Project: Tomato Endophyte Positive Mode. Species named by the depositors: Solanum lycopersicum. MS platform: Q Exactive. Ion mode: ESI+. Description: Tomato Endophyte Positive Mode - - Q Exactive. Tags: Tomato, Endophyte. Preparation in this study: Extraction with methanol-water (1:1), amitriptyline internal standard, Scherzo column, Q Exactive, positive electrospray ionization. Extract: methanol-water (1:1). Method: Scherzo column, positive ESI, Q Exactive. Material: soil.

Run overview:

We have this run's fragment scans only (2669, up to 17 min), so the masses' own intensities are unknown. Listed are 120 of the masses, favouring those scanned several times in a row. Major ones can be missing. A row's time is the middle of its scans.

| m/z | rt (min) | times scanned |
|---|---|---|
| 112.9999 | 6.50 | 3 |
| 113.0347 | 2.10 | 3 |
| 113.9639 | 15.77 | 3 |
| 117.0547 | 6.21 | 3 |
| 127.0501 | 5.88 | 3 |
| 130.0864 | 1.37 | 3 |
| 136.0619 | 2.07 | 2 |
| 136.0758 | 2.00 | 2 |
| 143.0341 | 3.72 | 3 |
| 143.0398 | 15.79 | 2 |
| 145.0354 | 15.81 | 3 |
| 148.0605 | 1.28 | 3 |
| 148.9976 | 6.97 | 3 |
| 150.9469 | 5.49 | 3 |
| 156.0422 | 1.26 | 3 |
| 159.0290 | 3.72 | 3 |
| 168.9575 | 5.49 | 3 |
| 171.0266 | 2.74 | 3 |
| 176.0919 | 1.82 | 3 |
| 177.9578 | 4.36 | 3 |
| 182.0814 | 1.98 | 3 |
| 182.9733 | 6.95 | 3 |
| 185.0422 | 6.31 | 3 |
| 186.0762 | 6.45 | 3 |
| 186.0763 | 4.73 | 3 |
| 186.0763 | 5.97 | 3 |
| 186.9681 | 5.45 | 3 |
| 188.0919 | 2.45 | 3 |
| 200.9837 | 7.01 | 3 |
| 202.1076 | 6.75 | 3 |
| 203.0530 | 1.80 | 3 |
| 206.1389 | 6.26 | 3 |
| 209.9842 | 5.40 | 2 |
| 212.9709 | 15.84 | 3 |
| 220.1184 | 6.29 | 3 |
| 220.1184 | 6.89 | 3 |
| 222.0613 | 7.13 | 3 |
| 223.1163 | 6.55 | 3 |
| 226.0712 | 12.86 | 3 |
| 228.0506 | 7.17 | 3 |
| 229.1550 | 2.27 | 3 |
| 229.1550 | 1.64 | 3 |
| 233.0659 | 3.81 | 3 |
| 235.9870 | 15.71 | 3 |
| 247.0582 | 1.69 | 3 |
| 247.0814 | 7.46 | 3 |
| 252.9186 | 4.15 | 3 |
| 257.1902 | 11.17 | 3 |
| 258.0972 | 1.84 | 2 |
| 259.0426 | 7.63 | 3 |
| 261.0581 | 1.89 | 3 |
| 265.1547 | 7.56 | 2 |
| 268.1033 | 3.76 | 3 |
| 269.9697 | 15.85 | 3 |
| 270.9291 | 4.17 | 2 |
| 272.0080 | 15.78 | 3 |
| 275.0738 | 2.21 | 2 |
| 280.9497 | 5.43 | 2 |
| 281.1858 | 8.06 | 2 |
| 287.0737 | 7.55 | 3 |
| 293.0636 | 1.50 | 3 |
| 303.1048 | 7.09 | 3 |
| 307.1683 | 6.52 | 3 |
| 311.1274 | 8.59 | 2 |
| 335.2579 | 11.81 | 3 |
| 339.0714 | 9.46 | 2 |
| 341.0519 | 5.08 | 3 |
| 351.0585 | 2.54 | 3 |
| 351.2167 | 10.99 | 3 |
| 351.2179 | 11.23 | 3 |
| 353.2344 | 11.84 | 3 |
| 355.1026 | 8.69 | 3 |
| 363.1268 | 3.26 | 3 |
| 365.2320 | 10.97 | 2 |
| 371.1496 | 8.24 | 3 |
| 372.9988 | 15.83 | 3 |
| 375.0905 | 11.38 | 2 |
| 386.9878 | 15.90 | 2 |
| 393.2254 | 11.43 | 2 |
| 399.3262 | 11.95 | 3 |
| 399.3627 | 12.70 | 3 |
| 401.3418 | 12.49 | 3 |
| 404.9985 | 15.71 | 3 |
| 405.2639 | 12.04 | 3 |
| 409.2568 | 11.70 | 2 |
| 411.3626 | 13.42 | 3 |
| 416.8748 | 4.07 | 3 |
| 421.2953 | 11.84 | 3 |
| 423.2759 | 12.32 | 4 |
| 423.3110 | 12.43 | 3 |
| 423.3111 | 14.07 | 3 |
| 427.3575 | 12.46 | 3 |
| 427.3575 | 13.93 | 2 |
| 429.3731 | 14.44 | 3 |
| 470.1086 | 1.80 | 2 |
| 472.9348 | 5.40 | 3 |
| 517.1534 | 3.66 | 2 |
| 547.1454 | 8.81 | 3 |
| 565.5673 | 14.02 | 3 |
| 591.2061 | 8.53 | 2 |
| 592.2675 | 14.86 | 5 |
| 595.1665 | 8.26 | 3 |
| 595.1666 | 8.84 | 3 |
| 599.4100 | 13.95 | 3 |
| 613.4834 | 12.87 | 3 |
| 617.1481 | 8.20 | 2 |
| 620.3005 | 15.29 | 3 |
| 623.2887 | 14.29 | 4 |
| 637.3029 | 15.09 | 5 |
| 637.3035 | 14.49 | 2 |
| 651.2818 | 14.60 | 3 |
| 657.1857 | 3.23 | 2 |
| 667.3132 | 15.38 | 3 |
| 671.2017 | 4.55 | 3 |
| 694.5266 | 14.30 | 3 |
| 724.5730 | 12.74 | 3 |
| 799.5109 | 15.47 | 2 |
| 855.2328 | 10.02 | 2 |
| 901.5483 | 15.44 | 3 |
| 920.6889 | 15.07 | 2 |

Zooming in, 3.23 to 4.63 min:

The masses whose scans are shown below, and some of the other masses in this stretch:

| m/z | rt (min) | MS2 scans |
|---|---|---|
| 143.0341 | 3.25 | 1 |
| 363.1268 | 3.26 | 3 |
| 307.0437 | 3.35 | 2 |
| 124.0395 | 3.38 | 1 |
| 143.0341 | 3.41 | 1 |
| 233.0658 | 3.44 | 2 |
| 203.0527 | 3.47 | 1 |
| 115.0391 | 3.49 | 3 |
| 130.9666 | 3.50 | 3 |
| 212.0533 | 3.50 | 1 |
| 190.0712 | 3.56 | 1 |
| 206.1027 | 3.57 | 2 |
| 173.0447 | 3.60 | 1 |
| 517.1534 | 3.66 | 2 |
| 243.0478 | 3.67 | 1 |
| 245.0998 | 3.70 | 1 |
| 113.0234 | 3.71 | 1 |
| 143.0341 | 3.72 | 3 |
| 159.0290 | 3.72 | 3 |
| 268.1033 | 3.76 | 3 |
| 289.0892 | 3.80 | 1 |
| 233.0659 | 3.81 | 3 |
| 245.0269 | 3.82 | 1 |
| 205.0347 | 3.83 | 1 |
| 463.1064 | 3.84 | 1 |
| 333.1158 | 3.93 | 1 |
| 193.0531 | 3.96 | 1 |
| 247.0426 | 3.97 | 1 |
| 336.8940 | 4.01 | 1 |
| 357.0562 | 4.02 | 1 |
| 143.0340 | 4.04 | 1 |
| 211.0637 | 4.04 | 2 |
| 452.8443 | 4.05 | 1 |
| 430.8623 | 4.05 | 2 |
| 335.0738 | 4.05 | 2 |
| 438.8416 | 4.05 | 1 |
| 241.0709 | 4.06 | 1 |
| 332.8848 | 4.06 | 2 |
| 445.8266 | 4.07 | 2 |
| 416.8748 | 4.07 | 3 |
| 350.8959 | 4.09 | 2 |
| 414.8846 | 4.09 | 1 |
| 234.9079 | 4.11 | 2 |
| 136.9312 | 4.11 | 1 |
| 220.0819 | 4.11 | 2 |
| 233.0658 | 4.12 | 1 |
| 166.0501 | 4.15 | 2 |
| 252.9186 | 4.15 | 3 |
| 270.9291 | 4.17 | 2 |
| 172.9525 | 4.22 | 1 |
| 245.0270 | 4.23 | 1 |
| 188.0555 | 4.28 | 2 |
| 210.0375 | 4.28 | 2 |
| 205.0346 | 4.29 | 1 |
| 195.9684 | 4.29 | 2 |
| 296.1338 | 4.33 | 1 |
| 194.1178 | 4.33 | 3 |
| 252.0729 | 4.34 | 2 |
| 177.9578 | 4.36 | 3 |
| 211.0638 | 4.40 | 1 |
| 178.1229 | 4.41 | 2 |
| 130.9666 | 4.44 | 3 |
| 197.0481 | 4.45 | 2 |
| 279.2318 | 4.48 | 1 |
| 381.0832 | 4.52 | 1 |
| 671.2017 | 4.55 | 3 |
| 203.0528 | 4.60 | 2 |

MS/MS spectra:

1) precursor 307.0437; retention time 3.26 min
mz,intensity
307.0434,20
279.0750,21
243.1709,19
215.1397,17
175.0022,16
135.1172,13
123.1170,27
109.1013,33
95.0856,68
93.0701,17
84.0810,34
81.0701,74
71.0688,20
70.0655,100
[M+K]+ of C10H12N4O5; best candidate, uncertain: Inosine, O=c1nc[nH]c2c1ncn2C1OC(CO)C(O)C1O. Another ion of the same compound would help confirm this.
Annotated peaks: 307.0434 = precursor; 175.0022 = C5H4KN4O+; 95.0856 = C7H11+; 93.0701 = C7H9+; 84.0810 = C5H10N+; 81.0701 = C6H9+; 70.0655 = C4H8N+

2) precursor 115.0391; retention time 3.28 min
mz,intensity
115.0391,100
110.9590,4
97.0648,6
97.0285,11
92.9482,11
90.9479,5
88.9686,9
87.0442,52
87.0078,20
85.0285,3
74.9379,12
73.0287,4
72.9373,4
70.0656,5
Ion C5H7O3+, likely [M+H]+ of C5H6O3; structure open. This scan alone may not settle the call.
Possible structures for C5H6O3 [M+H]+ (probability): 4-hydroxy-2,3-dihydropyran-6-one, O=C1C=C(O)CCO1: 0.08; 2,3-dihydro-1,4-dioxepin-5-one, O=C1C=COCCO1: 0.04; CC1=C(O)C(=O)CO1: 0.04; other: 0.84
Annotated peaks: 115.0391 = precursor; 97.0285 = C5H5O2+ loss of H2O; 87.0442 = C4H7O2+ loss of CO; 87.0078 = C3H3O3+ loss of C2H4; 85.0285 = C4H5O2+ loss of CH2O; 73.0287 = C3H5O2+ loss of C2H2O

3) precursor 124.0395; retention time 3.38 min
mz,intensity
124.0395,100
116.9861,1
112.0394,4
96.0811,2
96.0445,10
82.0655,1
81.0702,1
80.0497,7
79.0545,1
Ion C6H6NO2+, likely [M+H]+ of C6H5NO2; structure open.
Annotated peaks: 124.0395 = precursor; 96.0445 = C5H6NO+ loss of CO; 80.0497 = C5H6N+ loss of CO2

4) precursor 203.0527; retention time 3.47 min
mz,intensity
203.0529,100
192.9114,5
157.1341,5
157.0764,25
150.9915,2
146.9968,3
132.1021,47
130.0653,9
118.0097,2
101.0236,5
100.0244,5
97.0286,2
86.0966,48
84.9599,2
Fragments with one fitting formula: 157.0764 C10H9N2+, 130.0653 C9H8N+. Often a marker: 130.0653 (indole methylene); isomers are possible. No formula scored well. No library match.

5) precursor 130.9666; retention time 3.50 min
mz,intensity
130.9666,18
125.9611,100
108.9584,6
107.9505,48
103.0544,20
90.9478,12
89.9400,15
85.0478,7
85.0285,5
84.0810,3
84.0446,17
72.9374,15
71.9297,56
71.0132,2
Reads as inorganic or metal-containing ion.

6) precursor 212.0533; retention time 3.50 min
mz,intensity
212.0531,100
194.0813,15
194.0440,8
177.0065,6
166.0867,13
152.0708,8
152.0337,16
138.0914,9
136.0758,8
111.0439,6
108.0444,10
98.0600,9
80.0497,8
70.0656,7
Ion formula C7H11NNaO5+; adduct and structure open. Another ion of the same compound would help confirm this.

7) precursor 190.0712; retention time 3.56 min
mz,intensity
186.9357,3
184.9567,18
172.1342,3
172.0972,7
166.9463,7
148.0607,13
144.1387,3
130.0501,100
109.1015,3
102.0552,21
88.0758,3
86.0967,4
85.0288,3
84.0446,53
[M+H]+ of C7H11NO5; best candidate, uncertain: N-acetyl-dl-glutamic acid, CC(=O)NC(CCC(=O)O)C(=O)O. Likely class: Carboxylic acids and derivatives.
Possible structures for C7H11NO5 [M+H]+ (probability): N-acetyl-dl-glutamic acid, CC(=O)NC(CCC(=O)O)C(=O)O: 0.65; other: 0.35
Annotated peaks: 148.0607 = C5H10NO4+ loss of C2H2O; 130.0501 = C5H8NO3+ loss of C2H4O2; 102.0552 = C4H8NO2+ loss of C3H4O3; 84.0446 = C4H6NO+

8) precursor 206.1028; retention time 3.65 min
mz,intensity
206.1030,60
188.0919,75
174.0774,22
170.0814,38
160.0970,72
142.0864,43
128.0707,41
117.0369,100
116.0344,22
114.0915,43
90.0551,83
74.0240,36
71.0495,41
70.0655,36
Ion C8H16NO5+, likely [M+H]+ of C8H15NO5; structure open.
Possible structures for C8H15NO5 [M+H]+ (probability): 3-[(2,3-dihydroxy-3-methylbutanoyl)amino]propanoic acid, CC(C)(O)C(O)C(=O)NCCC(=O)O: 0.08; 2-[(2,3-dihydroxy-3-methylbutanoyl)amino]propanoic acid, CC(NC(=O)C(O)C(C)(C)O)C(=O)O: 0.03; other: 0.89
Annotated peaks: 206.1030 = precursor; 188.0919 = C8H14NO4+ loss of H2O; 170.0814 = C8H12NO3+ loss of 2 H2O; 160.0970 = C7H14NO3+ loss of CH2O2; 142.0864 = C7H12NO2+ loss of CH2O2 + H2O; 128.0707 = C6H10NO2+ loss of C2H6O3; 116.0344 = C4H6NO3+ loss of C4H10O2; 114.0915 = C6H12NO+ loss of C2H4O4; 90.0551 = C3H8NO2+; 74.0240 = C2H4NO2+; 71.0495 = C4H7O+; 70.0655 = C4H8N+

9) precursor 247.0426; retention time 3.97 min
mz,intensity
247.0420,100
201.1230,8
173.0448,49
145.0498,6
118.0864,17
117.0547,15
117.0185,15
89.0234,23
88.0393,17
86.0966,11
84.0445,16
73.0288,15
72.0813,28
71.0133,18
Fragments with one fitting formula: 145.0498 C6H9O4+, 117.0547 C5H9O3+, 117.0185 C4H5O4+, 89.0234 C3H5O3+, 88.0393 C3H6NO2+, 84.0445 C4H6NO+, 73.0288 C3H5O2+, 71.0133 C3H3O2+. Often a marker: 84.0445 (glutamate or glutamine fragment); isomers are possible. No formula scored well. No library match.

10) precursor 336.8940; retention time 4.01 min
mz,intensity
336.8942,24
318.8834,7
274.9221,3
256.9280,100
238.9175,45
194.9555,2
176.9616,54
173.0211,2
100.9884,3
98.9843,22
Reads as inorganic or metal-containing ion.

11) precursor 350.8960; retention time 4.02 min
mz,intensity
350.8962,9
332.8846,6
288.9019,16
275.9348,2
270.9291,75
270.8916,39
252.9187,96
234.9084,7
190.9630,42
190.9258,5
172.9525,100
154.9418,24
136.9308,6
Reads as inorganic or metal-containing ion.

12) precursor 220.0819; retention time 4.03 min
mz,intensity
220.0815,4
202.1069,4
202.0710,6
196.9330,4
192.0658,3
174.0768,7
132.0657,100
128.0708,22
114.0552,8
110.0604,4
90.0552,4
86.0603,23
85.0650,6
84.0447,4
Likely 2-(1-carboxyethylamino)pentanedioic acid, CC(NC(CCC(=O)O)C(=O)O)C(=O)O (C8H13NO6, [M+H]+). Likely class: Carboxylic acids and derivatives.
Possible structures for C8H13NO6 [M+H]+ (probability): 2-(1-carboxyethylamino)pentanedioic acid, CC(NC(CCC(=O)O)C(=O)O)C(=O)O: 0.76; 2-(1-carboxypropan-2-ylamino)butanedioic acid, CC(CC(=O)O)NC(CC(=O)O)C(=O)O: 0.04; other: 0.20
Annotated peaks: 220.0815 = precursor; 202.0710 = C8H12NO5+ loss of H2O; 174.0768 = C7H12NO4+ loss of CH2O2; 132.0657 = C5H10NO3+ loss of C3H4O3; 128.0708 = C6H10NO2+ loss of C2H4O4; 114.0552 = C5H8NO2+; 86.0603 = C4H8NO+; 85.0650 = C5H9O+

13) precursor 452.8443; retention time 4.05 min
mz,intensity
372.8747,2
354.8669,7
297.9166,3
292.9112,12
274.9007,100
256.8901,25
Reads as inorganic or metal-containing ion.

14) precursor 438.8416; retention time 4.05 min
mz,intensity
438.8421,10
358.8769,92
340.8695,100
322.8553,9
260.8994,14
Reads as inorganic or metal-containing ion.

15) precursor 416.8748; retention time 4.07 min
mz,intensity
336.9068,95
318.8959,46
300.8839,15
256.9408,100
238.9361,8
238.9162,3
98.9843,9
Reads as inorganic or metal-containing ion.

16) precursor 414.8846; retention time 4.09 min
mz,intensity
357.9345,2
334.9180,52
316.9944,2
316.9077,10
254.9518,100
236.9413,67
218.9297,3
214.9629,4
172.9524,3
Reads as inorganic or metal-containing ion.

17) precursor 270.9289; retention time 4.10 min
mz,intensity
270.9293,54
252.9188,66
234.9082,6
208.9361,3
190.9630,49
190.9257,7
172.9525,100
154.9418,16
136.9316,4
Reads as inorganic or metal-containing ion.

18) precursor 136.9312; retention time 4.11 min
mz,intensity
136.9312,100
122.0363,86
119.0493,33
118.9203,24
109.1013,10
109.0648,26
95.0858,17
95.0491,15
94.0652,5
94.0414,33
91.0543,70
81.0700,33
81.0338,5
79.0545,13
Precursor loses H2O to 118.9203. No formula scored well. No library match.

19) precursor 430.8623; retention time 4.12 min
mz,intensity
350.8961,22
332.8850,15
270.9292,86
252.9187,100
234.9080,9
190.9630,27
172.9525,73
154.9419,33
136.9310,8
Reads as inorganic or metal-containing ion.

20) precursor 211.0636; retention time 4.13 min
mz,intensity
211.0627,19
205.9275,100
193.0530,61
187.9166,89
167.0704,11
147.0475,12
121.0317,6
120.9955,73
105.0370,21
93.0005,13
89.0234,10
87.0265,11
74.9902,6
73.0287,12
Ion C7H15O5S+, likely [M+H]+ of C7H14O5S; structure open.
Annotated peaks: 211.0627 = precursor; 193.0530 = C7H13O4S+ loss of H2O; 147.0475 = C6H11O2S+ loss of CH2O2 + H2O; 121.0317 = C4H9O2S+ loss of C3H6O3; 120.9955 = C3H5O3S+ loss of C4H10O2; 105.0370 = C4H9OS+; 93.0005 = C2H5O2S+; 89.0234 = C3H5O3+; 87.0265 = C4H7S+; 74.9902 = C2H3OS+; 73.0287 = C3H5O2+

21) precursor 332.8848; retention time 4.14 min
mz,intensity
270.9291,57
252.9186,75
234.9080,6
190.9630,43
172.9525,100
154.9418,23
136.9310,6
Reads as inorganic or metal-containing ion.

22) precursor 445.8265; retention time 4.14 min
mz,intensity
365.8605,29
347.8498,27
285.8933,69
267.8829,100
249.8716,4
Reads as inorganic or metal-containing ion.

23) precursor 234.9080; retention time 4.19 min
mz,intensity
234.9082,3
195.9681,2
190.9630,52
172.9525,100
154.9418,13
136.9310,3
Reads as inorganic or metal-containing ion.

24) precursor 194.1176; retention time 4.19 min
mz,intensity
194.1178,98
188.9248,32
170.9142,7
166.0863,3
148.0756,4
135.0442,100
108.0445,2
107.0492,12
[M]+ of C11H16NO2; best candidate, uncertain: (4-carboxyphenyl)methyl-trimethylazanium, C[N+](C)(C)Cc1ccc(C(=O)O)cc1.
Possible structures for C11H16NO2 [M]+ (probability): (4-carboxyphenyl)methyl-trimethylazanium, C[N+](C)(C)Cc1ccc(C(=O)O)cc1: 0.52; (3-carboxyphenyl)methyl-trimethylazanium, C[N+](C)(C)Cc1cccc(C(=O)O)c1: 0.03; other: 0.45
Annotated peaks: 194.1178 = precursor; 148.0756 = C9H10NO+ loss of C2H6O; 135.0442 = C8H7O2+ loss of C3H9N; 107.0492 = C7H7O+ loss of C4H9NO

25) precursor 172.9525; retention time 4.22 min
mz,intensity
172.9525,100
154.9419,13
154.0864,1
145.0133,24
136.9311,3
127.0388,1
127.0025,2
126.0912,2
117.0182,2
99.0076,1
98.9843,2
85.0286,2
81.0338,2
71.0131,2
Probably not a sample metabolite as such: iron adduct ion, FeC2H3N3O3+. This scan alone may not settle the call.

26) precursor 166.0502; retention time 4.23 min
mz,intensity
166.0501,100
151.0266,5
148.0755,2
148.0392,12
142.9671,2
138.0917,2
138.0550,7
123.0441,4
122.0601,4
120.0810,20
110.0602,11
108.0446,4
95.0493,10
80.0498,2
Ion C8H8NO3+, likely [M+H]+ of C8H7NO3; structure open.
Possible structures for C8H7NO3 [M+H]+ (probability): Coixol, COc1ccc2nc(O)oc2c1: 0.45; 5-methoxy-3H-1,3-benzoxazol-2-one, COc1ccc2oc(=O)[nH]c2c1: 0.11; other: 0.44
Annotated peaks: 166.0501 = precursor; 151.0266 = C7H5NO3+•; 148.0392 = C8H6NO2+ loss of H2O; 138.0550 = C7H8NO2+ loss of CO; 123.0441 = C7H7O2+ loss of HNCO; 122.0601 = C7H8NO+ loss of CO2; 110.0602 = C6H8NO+ loss of C2O2; 108.0446 = C6H6NO+ loss of C2H2O2; 95.0493 = C6H7O+ loss of C2HNO2; 80.0498 = C5H6N+ loss of C3H2O3

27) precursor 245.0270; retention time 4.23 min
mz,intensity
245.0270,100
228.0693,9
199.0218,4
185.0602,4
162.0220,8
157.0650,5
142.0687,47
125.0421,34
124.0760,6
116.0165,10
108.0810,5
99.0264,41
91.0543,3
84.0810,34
Fragments with one fitting formula: 91.0543 C7H7+. No formula scored well. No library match.

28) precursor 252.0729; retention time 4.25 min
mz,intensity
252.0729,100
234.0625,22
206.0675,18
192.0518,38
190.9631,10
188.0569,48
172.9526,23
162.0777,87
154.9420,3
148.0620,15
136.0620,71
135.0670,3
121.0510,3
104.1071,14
[M+H]+ of C9H9N5O4; best candidate, uncertain: 2-(9H-purin-6-ylamino)butanedioic acid, O=C(O)CC(Nc1ncnc2[nH]cnc12)C(=O)O. Likely class: Carboxylic acids and derivatives.
Possible structures for C9H9N5O4 [M+H]+ (probability): 2-(9H-purin-6-ylamino)butanedioic acid, O=C(O)CC(Nc1ncnc2[nH]cnc12)C(=O)O: 0.59; other: 0.41
Annotated peaks: 252.0729 = precursor; 234.0625 = C9H8N5O3+ loss of H2O; 206.0675 = C8H8N5O2+ loss of CH2O2; 192.0518 = C7H6N5O2+ loss of C2H4O2; 188.0569 = C8H6N5O+ loss of CH2O2 + H2O; 162.0777 = C7H8N5+ loss of C2H2O4; 148.0620 = C6H6N5+; 136.0620 = C5H6N5+

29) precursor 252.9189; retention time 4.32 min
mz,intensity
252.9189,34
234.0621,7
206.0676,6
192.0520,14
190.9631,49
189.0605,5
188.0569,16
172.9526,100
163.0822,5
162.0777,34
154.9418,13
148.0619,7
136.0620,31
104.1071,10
Precursor loses HPO3 to 172.9526, H3PO4 to 154.9418. No formula scored well. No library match.

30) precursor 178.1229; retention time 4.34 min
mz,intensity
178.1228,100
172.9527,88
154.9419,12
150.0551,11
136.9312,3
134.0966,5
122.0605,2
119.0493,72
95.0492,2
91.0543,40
Ion formula C11H16NO+; adduct and structure open.

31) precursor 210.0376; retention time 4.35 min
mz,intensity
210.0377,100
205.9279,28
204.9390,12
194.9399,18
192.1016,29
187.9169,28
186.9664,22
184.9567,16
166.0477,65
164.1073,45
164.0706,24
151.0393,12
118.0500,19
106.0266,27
Ion C7H9NNaO5+, likely [M+Na]+ of C7H9NO5; structure open.

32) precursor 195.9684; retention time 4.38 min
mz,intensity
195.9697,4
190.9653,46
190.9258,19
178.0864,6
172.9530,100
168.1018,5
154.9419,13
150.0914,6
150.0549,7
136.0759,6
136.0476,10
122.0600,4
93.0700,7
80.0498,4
No formula scored well. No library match.

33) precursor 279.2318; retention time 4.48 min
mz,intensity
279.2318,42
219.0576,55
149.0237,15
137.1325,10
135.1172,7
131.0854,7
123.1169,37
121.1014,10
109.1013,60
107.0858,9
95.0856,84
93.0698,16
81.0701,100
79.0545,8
Ion formula C18H31O2+; adduct and structure open. Likely class: Fatty Acyls.
Annotated peaks: 279.2318 = precursor; 137.1325 = C10H17+; 135.1172 = C10H15+; 131.0854 = C10H11+; 123.1169 = C9H15+; 121.1014 = C9H13+; 109.1013 = C8H13+; 107.0858 = C8H11+; 95.0856 = C7H11+; 93.0698 = C7H9+; 81.0701 = C6H9+; 79.0545 = C6H7+

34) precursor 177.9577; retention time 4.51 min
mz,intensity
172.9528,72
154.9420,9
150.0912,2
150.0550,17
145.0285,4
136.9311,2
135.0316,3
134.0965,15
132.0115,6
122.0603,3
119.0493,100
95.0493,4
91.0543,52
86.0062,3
No formula scored well. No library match.

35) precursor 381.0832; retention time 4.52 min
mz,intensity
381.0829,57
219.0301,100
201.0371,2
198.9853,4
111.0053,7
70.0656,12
Precursor loses C6H10O5 to 219.0301. Fragments with one fitting formula: 70.0656 C4H8N+. No formula scored well. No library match.

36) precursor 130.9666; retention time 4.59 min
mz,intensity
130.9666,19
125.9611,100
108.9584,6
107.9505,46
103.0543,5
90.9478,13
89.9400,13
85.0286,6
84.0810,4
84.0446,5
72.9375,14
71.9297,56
Reads as inorganic or metal-containing ion.

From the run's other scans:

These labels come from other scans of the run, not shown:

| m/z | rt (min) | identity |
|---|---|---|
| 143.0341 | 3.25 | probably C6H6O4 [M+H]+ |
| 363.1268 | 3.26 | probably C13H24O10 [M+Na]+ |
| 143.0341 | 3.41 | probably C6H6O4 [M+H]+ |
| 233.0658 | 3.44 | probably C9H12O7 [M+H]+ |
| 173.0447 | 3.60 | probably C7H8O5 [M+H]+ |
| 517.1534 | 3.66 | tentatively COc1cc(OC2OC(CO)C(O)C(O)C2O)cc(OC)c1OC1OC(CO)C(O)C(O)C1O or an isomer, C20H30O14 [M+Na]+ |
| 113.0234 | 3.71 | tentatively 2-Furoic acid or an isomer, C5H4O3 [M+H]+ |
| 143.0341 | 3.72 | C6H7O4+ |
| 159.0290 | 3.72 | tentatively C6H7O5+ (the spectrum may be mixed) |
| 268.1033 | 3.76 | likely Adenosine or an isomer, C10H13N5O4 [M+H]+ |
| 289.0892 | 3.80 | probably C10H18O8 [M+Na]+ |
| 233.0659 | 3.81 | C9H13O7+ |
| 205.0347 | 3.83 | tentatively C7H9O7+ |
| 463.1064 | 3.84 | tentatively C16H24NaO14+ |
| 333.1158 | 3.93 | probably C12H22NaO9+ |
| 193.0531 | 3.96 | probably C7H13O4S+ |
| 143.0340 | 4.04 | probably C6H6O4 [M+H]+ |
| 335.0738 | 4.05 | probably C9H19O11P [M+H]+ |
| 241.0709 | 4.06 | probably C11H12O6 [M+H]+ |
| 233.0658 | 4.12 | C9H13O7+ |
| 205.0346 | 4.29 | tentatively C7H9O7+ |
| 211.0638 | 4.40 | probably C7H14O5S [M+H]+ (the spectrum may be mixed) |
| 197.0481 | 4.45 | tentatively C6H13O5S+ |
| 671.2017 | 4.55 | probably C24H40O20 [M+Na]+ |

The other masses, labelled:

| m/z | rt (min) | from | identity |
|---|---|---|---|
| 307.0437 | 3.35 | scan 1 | tentatively Inosine, C10H12N4O5 [M+K]+ |
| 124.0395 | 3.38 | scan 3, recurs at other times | probably C6H5NO2 [M+H]+ (perhaps background, or a peak's tail) |
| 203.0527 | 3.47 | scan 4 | unassigned |
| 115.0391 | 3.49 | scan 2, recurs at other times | probably C5H6O3 [M+H]+ (perhaps background, or a peak's tail) |
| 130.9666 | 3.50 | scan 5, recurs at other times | probably an inorganic or metal-containing ion (perhaps background, or a peak's tail) |
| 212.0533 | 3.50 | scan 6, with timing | probably [M+Na]+ of the molecule that gives 190.0712 (tentatively N-acetyl-dl-glutamic acid) |
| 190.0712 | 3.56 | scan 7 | tentatively N-acetyl-dl-glutamic acid, C7H11NO5 [M+H]+ |
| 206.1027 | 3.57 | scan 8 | probably C8H15NO5 [M+H]+ |
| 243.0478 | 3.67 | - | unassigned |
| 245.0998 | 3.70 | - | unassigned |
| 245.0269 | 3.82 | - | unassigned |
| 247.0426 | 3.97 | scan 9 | unassigned |
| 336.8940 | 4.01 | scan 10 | probably an inorganic or metal-containing ion |
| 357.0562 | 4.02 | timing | probably [M+Na]+ of the molecule that gives 335.0738 (C9H19O11P) |
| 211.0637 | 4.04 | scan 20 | probably C7H14O5S [M+H]+ |
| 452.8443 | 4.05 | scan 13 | probably an inorganic or metal-containing ion |
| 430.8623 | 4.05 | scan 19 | probably an inorganic or metal-containing ion |
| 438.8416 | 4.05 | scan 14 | probably an inorganic or metal-containing ion |
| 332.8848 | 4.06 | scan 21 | probably an inorganic or metal-containing ion |
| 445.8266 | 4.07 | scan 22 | probably an inorganic or metal-containing ion |
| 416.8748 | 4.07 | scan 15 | probably an inorganic or metal-containing ion |
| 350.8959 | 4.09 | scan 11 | probably an inorganic or metal-containing ion |
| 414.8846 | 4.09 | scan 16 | probably an inorganic or metal-containing ion |
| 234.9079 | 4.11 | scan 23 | probably an inorganic or metal-containing ion |
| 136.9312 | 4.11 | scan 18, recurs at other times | unassigned (perhaps background, or a peak's tail) |
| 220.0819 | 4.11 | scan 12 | likely 2-(1-carboxyethylamino)pentanedioic acid, C8H13NO6 [M+H]+ |
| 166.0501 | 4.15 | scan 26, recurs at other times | probably C8H7NO3 [M+H]+ (perhaps background, or a peak's tail) |
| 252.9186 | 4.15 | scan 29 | unassigned |
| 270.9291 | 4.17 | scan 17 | probably an inorganic or metal-containing ion |
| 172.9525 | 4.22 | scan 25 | probably an iron adduct ion |
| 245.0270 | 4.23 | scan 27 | unassigned |
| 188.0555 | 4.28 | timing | probably [M+H]+ of the molecule that gives 210.0375 (C7H9NO5) |
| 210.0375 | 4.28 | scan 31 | probably C7H9NO5 [M+Na]+ |
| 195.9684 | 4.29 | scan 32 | unassigned |
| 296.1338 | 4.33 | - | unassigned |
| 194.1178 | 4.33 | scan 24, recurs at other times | tentatively (4-carboxyphenyl)methyl-trimethylazanium, C11H16NO2 [M]+, usually a lab contaminant (perhaps background, or a peak's tail) |
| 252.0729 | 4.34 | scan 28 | tentatively 2-(9H-purin-6-ylamino)butanedioic acid, C9H9N5O4 [M+H]+ |
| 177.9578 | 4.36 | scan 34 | unassigned |
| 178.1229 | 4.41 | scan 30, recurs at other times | probably C11H16NO+ (perhaps background, or a peak's tail) |
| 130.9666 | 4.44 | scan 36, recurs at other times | probably an inorganic or metal-containing ion (perhaps background, or a peak's tail) |
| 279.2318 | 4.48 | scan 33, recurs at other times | C18H31O2+ (perhaps background, or a peak's tail) |
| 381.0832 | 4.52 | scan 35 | unassigned |
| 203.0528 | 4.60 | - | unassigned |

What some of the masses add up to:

- At 3.56 min, 2 masses probably come from one molecule, tentatively N-acetyl-dl-glutamic acid (C7H11NO5): 190.0712 [M+H]+ and 212.0533 [M+Na]+.
- At 4.05 min, 2 masses probably come from one molecule, C9H19O11P: 335.0738 [M+H]+ and 357.0562 [M+Na]+.
- At 4.28 min, 2 masses probably come from one molecule, C7H9NO5: 210.0375 [M+Na]+ and 188.0555 [M+H]+.